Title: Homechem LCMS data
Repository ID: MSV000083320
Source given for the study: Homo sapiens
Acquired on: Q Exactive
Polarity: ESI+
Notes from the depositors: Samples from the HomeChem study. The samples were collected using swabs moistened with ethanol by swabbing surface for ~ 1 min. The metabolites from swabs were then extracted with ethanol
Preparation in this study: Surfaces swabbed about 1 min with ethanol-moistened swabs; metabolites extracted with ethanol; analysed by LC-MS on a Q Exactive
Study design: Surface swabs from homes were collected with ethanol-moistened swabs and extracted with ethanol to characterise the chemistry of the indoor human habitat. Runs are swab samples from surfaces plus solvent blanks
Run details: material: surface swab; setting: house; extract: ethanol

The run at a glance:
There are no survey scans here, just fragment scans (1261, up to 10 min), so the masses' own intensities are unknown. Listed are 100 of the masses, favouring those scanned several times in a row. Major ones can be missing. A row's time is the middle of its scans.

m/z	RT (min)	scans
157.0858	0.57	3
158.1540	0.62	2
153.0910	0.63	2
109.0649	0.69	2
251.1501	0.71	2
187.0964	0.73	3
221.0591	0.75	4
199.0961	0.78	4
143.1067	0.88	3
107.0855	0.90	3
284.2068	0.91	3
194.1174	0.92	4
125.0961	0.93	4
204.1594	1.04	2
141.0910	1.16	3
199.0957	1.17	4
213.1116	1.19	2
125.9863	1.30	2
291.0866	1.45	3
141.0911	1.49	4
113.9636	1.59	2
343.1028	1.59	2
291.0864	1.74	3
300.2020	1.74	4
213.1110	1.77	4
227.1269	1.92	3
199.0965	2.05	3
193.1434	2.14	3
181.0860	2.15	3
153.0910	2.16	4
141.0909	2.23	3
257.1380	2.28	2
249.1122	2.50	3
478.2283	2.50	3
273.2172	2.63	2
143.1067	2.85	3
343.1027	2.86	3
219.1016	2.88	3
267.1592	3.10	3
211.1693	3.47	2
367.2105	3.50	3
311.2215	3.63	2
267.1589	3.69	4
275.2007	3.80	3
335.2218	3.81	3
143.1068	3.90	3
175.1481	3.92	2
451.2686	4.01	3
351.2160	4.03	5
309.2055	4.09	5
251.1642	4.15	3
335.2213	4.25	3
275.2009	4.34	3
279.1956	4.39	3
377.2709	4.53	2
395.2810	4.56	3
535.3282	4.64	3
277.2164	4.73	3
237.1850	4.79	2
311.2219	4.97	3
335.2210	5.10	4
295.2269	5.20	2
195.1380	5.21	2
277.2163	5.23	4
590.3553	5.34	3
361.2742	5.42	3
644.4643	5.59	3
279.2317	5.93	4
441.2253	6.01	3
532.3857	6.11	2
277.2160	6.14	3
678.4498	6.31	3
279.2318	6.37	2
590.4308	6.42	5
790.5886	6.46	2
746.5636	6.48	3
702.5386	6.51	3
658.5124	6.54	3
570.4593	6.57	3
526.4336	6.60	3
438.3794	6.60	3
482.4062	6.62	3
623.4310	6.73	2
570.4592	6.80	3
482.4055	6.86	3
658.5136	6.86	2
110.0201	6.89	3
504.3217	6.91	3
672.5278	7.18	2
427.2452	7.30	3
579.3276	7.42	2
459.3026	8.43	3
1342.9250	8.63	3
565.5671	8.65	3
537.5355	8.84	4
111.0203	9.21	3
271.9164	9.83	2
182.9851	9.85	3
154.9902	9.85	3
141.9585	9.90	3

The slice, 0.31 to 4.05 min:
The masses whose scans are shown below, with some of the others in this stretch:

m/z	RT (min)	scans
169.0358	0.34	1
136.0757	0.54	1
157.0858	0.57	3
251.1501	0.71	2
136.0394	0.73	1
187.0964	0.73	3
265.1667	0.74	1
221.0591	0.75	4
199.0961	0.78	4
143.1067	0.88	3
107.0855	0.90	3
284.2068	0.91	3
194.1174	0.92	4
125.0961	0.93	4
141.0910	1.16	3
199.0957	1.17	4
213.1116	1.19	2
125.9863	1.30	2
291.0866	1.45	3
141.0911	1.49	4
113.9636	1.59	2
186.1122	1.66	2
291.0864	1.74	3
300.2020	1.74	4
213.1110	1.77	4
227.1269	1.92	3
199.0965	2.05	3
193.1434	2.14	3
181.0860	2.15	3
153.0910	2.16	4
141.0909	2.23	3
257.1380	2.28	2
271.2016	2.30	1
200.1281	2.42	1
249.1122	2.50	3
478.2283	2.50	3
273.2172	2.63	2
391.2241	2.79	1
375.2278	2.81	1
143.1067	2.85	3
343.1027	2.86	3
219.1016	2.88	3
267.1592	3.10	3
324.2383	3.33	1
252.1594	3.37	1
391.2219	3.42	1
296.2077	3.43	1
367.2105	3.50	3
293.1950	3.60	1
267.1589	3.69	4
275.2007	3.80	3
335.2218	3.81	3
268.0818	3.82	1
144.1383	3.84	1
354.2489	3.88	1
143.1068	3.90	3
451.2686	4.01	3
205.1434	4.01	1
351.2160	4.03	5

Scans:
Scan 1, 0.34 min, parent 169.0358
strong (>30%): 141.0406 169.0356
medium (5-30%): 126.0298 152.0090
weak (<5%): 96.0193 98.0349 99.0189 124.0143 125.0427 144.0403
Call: Level 2: Uric acid | C5H4N4O3 | [M+H]+ | O=c1[nH]c(=O)c2[nH]c(=O)[nH]c2[nH]1.
Peaks:
  m/z 96.0193 C3H2N3O+ (C2H3NO2 lost)
  m/z 98.0349 C3H4N3O+ (C2HNO2 lost)
  m/z 99.0189 C3H3N2O2+ (C2H2N2O lost)
  m/z 126.0298 C4H4N3O2+ (HNCO lost)
  m/z 141.0406 C4H5N4O2+ (CO lost)
  m/z 169.0356 C5H5N4O3+ precursor

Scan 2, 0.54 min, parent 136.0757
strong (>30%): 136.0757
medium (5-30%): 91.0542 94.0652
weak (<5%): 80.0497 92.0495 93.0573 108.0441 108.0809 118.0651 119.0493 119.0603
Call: The ion is C8H10NO+.
Peaks:
  m/z 80.0497 C5H6N+ (C3H4O lost)
  m/z 91.0542 C7H7+ (CH3NO lost)
  m/z 92.0495 C6H6N+ (C2H4O lost)
  m/z 94.0652 C6H8N+ (C2H2O lost)
  m/z 108.0441 C6H6NO+ (C2H4 lost)
  m/z 108.0809 C7H10N+ (CO lost)
  m/z 118.0651 C8H8N+ (H2O lost)
  m/z 119.0493 C8H7O+ (NH3 lost)
  m/z 136.0757 C8H10NO+ precursor

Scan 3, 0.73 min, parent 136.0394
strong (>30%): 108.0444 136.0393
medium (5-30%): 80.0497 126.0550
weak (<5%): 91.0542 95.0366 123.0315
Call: Best structure, with high confidence: 5-Aminosalicylic acid, Nc1ccc(O)c(C(=O)O)c1 (C7H7NO3, [M+H-H2O]+).
Chance of each structure for C7H7NO3 [M+H-H2O]+:
  5-Aminosalicylic acid, Nc1ccc(O)c(C(=O)O)c1 100%
  not listed 0%
Peaks:
  m/z 80.0497 C5H6N+ (C2O2 lost)
  m/z 108.0444 C6H6NO+ (CO lost)
  m/z 136.0393 C7H6NO2+ precursor

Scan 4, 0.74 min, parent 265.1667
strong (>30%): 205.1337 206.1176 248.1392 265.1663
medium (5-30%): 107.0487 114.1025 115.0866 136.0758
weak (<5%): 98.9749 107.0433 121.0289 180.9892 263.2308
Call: Likely formula C13H20N4O2 ([M+H]+, ion C13H21N4O2+). Likely class: Benzene and substituted derivatives.
Chance of each structure for C13H20N4O2 [M+H]+:
  NC(N)=NCCCCNC(=O)Cc1ccc(O)cc1 14%
  not listed 86%
Peaks:
  m/z 107.0487 C7H7O+
  m/z 114.1025 C5H12N3+
  m/z 115.0866 C5H11N2O+
  m/z 121.0289 C7H5O2+
  m/z 136.0758 C8H10NO+
  m/z 205.1337 C12H17N2O+ (CH4N2O lost)
  m/z 206.1176 C12H16NO2+ (CH5N3 lost)
  m/z 248.1392 C13H18N3O2+ (NH3 lost)
  m/z 265.1663 C13H21N4O2+ precursor

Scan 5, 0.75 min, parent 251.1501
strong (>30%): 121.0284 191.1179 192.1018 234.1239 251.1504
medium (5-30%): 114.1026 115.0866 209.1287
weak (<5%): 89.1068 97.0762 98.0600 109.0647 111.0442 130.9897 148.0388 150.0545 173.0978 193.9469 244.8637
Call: The ion is C12H19N4O2+.
Peaks:
  m/z 114.1026 C5H12N3+
  m/z 115.0866 C5H11N2O+
  m/z 121.0284 C7H5O2+
  m/z 191.1179 C11H15N2O+ (CH4N2O lost)
  m/z 192.1018 C11H14NO2+ (CH5N3 lost)
  m/z 209.1287 C11H17N2O2+ (CH2N2 lost)
  m/z 234.1239 C12H16N3O2+ (NH3 lost)
  m/z 251.1504 C12H19N4O2+ precursor

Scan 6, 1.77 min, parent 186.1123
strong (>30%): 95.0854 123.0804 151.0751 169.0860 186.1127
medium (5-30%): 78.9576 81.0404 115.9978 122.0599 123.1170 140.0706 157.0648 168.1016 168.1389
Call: The ion is C9H16NO3+.
Peaks:
  m/z 95.0854 C7H11+ (C2H5NO3 lost)
  m/z 123.0804 C8H11O+ (CH5NO2 lost)
  m/z 151.0751 C9H11O2+ (H2O + NH3 lost)
  m/z 168.1016 C9H14NO2+ (H2O lost)
  m/z 169.0860 C9H13O3+ (NH3 lost)
  m/z 186.1127 C9H16NO3+ precursor

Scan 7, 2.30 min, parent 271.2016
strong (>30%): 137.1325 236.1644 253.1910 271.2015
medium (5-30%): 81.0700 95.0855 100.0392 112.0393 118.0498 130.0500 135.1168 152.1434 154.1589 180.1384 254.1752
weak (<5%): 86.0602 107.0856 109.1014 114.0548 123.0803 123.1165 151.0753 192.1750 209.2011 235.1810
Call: Likely formula C14H26N2O3 ([M+H]+, ion C14H27N2O3+).
Peaks:
  m/z 81.0700 C6H9+
  m/z 95.0855 C7H11+
  m/z 100.0392 C4H6NO2+
  m/z 112.0393 C5H6NO2+
  m/z 118.0498 C4H8NO3+
  m/z 130.0500 C5H8NO3+
  m/z 135.1168 C10H15+
  m/z 137.1325 C10H17+
  m/z 152.1434 C10H18N+
  m/z 154.1589 C10H20N+
  m/z 180.1384 C11H18NO+ (C3H9NO2 lost)
  m/z 235.1810 C14H23N2O+ (2 H2O lost)
  m/z 236.1644 C14H22NO2+ (H2O + NH3 lost)
  m/z 253.1910 C14H25N2O2+ (H2O lost)
  m/z 254.1752 C14H24NO3+ (NH3 lost)
  m/z 271.2015 C14H27N2O3+ precursor

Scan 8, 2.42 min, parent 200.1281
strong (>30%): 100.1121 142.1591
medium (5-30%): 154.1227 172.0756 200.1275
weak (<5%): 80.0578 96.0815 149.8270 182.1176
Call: The ion is C10H18NO3+.

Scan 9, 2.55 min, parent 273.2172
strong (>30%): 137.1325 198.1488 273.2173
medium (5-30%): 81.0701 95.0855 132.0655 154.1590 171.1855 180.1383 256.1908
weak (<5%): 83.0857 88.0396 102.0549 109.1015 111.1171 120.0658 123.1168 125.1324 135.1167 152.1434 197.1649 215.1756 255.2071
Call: Likely formula C14H28N2O3 ([M+H]+, ion C14H29N2O3+).
Peaks:
  m/z 81.0701 C6H9+
  m/z 95.0855 C7H11+
  m/z 123.1168 C9H15+
  m/z 132.0655 C5H10NO3+
  m/z 137.1325 C10H17+
  m/z 154.1590 C10H20N+
  m/z 171.1855 C10H23N2+
  m/z 180.1383 C11H18NO+
  m/z 197.1649 C11H21N2O+ (C3H8O2 lost)
  m/z 198.1488 C11H20NO2+ (C3H9NO lost)
  m/z 256.1908 C14H26NO3+ (NH3 lost)
  m/z 273.2173 C14H29N2O3+ precursor

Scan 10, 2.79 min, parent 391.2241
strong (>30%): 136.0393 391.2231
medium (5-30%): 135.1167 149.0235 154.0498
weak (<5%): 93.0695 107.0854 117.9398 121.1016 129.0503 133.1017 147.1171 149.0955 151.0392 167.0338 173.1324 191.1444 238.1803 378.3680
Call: Small ions: 154.0498 C7H8NO3+, 135.1167 C10H15+, 121.1016 C9H13+, 107.0854 C8H11+. Ranked ion formulas (unconfirmed): C21H31N2O5+, score 0.16.

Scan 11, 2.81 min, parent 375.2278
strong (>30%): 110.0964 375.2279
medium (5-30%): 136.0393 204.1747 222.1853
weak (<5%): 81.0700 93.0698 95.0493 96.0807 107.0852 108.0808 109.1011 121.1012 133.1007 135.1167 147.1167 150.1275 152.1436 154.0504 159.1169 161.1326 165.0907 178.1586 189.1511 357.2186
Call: Likely formula C21H30N2O4 ([M+H]+, ion C21H31N2O4+).
Peaks:
  m/z 108.0808 C7H10N+
  m/z 110.0964 C7H12N+
  m/z 121.1012 C9H13+
  m/z 136.0393 C7H6NO2+
  m/z 204.1747 C14H22N+
  m/z 222.1853 C14H24NO+
  m/z 357.2186 C21H29N2O3+ (H2O lost)
  m/z 375.2279 C21H31N2O4+ precursor

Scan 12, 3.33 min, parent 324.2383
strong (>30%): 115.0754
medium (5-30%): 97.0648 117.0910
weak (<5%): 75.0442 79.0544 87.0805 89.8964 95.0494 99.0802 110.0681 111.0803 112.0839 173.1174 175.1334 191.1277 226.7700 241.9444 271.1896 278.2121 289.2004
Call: Likely formula C15H30O6 ([M+NH4]+, ion C15H34NO6+).
Peaks:
  m/z 97.0648 C6H9O+
  m/z 115.0754 C6H11O2+
  m/z 117.0910 C6H13O2+

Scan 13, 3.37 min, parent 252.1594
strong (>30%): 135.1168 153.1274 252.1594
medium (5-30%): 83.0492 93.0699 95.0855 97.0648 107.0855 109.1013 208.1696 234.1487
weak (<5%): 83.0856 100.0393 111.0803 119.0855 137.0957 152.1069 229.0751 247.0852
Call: Likely formula C14H21NO3 ([M+H]+, ion C14H22NO3+).
Peaks:
  m/z 83.0492 C5H7O+
  m/z 93.0699 C7H9+
  m/z 95.0855 C7H11+
  m/z 97.0648 C6H9O+
  m/z 100.0393 C4H6NO2+
  m/z 107.0855 C8H11+
  m/z 109.1013 C8H13+
  m/z 135.1168 C10H15+
  m/z 152.1069 C9H14NO+
  m/z 153.1274 C10H17O+ (C4H5NO2 lost)
  m/z 208.1696 C13H22NO+ (CO2 lost)
  m/z 234.1487 C14H20NO2+ (H2O lost)
  m/z 252.1594 C14H22NO3+ precursor

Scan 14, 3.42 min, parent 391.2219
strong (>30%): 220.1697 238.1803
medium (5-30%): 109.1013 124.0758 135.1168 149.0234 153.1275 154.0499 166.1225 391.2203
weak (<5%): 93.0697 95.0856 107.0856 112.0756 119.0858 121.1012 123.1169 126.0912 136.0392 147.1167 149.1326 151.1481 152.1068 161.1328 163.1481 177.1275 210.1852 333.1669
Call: Small ions: 166.1225 C10H16NO+, 154.0499 C7H8NO3+, 153.1275 C10H17O+, 135.1168 C10H15+, 124.0758 C7H10NO+, 109.1013 C8H13+. Ranked ion formulas (unconfirmed): C21H31N2O5+, score 0.19.

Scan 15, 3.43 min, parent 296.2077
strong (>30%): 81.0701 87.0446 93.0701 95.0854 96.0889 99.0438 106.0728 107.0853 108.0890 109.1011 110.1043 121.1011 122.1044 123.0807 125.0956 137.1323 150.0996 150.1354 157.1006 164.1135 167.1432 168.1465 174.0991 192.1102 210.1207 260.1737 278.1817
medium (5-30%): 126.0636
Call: Small ions: 157.1006 C12H13+, 137.1323 C10H17+, 121.1011 C9H13+, 109.1011 C8H13+, 107.0853 C8H11+, 95.0854 C7H11+, 93.0701 C7H9+, 87.0446 C4H7O2+, 81.0701 C6H9+.

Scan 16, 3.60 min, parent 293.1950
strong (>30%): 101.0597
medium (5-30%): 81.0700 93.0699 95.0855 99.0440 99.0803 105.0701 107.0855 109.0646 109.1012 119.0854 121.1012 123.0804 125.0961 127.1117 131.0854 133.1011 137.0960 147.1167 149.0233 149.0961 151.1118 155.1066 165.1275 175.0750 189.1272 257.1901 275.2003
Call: Small ions: 165.1275 C11H17O+, 151.1118 C10H15O+, 149.0961 C10H13O+, 147.1167 C11H15+, 137.0960 C9H13O+, 133.1011 C10H13+, 131.0854 C10H11+, 127.1117 C8H15O+, 125.0961 C8H13O+, 123.0804 C8H11O+, 121.1012 C9H13+, 119.0854 C9H11+, 109.1012 C8H13+, 109.0646 C7H9O+, 107.0855 C8H11+, 105.0701 C8H9+, 101.0597 C5H9O2+, 99.0803 C6H11O+, 95.0855 C7H11+, 93.0699 C7H9+, 81.0700 C6H9+. Ranked ion formulas (unconfirmed): C14H29O6+, score 0.33.

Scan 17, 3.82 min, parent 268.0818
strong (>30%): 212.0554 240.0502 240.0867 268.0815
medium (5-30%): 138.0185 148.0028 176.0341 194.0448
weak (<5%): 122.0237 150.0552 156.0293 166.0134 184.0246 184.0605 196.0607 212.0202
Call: Likely formula C12H13NO6 ([M+H]+, ion C12H14NO6+).
Chance of each structure for C12H13NO6 [M+H]+:
  CCOC(=O)c1cc(C(=O)O)nc(C(=O)OCC)c1 (in silico) 15%
  not listed 85%
Peaks:
  m/z 138.0185 C6H4NO3+
  m/z 166.0134 C7H4NO4+
  m/z 176.0341 C9H6NO3+ (C3H8O3 lost)
  m/z 194.0448 C9H8NO4+ (C3H6O2 lost)
  m/z 212.0554 C9H10NO5+ (C3H4O lost)
  m/z 240.0502 C10H10NO6+ (C2H4 lost)
  m/z 240.0867 C11H14NO5+ (CO lost)
  m/z 268.0815 C12H14NO6+ precursor

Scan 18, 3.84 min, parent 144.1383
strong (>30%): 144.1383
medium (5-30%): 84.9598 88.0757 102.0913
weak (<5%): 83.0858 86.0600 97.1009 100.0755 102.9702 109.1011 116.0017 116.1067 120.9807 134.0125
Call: Likely formula C8H17NO ([M+H]+, ion C8H18NO+).
Chance of each structure for C8H17NO [M+H]+:
  Octanamide, CCCCCCCC(N)=O 50%
  not listed 50%
Peaks:
  m/z 88.0757 C4H10NO+ (C4H8 lost)
  m/z 102.0913 C5H12NO+ (C3H6 lost)
  m/z 144.1383 C8H18NO+ precursor

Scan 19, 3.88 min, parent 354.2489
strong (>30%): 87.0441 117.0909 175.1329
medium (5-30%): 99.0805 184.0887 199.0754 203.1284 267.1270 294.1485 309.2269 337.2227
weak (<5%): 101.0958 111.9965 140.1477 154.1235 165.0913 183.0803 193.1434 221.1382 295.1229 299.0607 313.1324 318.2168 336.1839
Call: Likely formula C16H32O7 ([M+NH4]+, ion C16H36NO7+).
Chance of each structure for C16H32O7 [M+NH4]+:
  CC(O)COC(C)COC(C)COC(C)COC(C)COC=O (in silico) 8%
  O=COCCCOCCCOCCCOCCCOCCCO (in silico) 6%
  not listed 86%
Peaks:
  m/z 87.0441 C4H7O2+
  m/z 99.0805 C6H11O+
  m/z 117.0909 C6H13O2+
  m/z 175.1329 C9H19O3+
  m/z 309.2269 C15H33O6+ (CH3NO lost)
  m/z 337.2227 C16H33O7+ (NH3 lost)

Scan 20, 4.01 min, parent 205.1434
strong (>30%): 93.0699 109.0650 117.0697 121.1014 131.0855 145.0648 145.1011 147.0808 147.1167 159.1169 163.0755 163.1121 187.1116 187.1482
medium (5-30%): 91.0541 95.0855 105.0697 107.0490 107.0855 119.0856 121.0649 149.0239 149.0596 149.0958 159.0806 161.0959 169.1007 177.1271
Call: Tentative composition C10H21O4+. The call may need more than this one scan.

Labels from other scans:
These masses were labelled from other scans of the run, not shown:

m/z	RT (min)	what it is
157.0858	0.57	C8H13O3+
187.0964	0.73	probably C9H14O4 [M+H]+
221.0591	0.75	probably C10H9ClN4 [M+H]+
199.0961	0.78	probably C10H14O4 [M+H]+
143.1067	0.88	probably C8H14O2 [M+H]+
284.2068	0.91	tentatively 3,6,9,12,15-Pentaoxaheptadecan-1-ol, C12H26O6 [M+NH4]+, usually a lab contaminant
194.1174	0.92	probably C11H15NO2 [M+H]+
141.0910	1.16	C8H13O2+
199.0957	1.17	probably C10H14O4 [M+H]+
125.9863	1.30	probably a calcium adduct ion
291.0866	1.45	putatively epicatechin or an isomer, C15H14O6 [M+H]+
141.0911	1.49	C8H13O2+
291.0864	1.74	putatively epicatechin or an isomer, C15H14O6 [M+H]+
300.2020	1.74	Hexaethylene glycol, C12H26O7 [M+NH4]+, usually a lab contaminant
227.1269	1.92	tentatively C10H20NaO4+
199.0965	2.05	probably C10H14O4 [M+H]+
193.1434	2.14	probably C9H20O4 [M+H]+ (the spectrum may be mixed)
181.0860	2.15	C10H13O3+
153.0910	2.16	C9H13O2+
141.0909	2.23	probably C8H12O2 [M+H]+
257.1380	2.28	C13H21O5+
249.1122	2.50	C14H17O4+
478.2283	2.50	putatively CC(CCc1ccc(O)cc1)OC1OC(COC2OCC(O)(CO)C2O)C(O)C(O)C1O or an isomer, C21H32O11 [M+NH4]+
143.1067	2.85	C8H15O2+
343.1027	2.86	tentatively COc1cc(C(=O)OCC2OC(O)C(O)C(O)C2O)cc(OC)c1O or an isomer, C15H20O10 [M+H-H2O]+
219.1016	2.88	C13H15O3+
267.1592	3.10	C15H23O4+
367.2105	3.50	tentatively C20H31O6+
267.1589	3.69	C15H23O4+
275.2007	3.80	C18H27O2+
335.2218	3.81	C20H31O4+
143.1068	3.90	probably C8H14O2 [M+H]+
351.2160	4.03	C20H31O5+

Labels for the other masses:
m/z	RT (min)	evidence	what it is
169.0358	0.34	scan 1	putatively Uric acid, C5H4N4O3 [M+H]+
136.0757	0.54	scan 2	C8H10NO+
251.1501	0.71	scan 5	C12H19N4O2+
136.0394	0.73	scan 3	5-Aminosalicylic acid, C7H7NO3 [M+H-H2O]+
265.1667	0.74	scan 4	probably C13H20N4O2 [M+H]+
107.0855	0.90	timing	probably [M+H-2H2O]+ of the molecule that gives 143.1067 (C8H14O2)
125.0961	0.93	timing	probably [M+H-H2O]+ of the molecule that gives 143.1067 (C8H14O2)
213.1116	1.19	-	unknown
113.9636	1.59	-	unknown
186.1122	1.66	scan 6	C9H16NO3+
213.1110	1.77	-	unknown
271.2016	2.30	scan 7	probably C14H26N2O3 [M+H]+
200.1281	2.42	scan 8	probably C10H18NO3+
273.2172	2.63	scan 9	probably C14H28N2O3 [M+H]+
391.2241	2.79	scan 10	unknown
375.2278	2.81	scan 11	probably C21H30N2O4 [M+H]+
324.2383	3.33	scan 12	probably C15H30O6 [M+NH4]+
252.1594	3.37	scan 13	probably C14H21NO3 [M+H]+
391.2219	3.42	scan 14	unknown
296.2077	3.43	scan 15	unknown
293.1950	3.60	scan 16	unknown
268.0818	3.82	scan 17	probably C12H13NO6 [M+H]+
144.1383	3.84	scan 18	probably C8H17NO [M+H]+
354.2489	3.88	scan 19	probably C16H32O7 [M+NH4]+
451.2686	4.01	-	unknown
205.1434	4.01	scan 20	tentatively C10H21O4+

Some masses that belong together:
- At 0.88 min, 3 masses probably come from one molecule, C8H14O2: 143.1067 [M+H]+, 125.0961 [M+H-H2O]+ and 107.0855 [M+H-2H2O]+.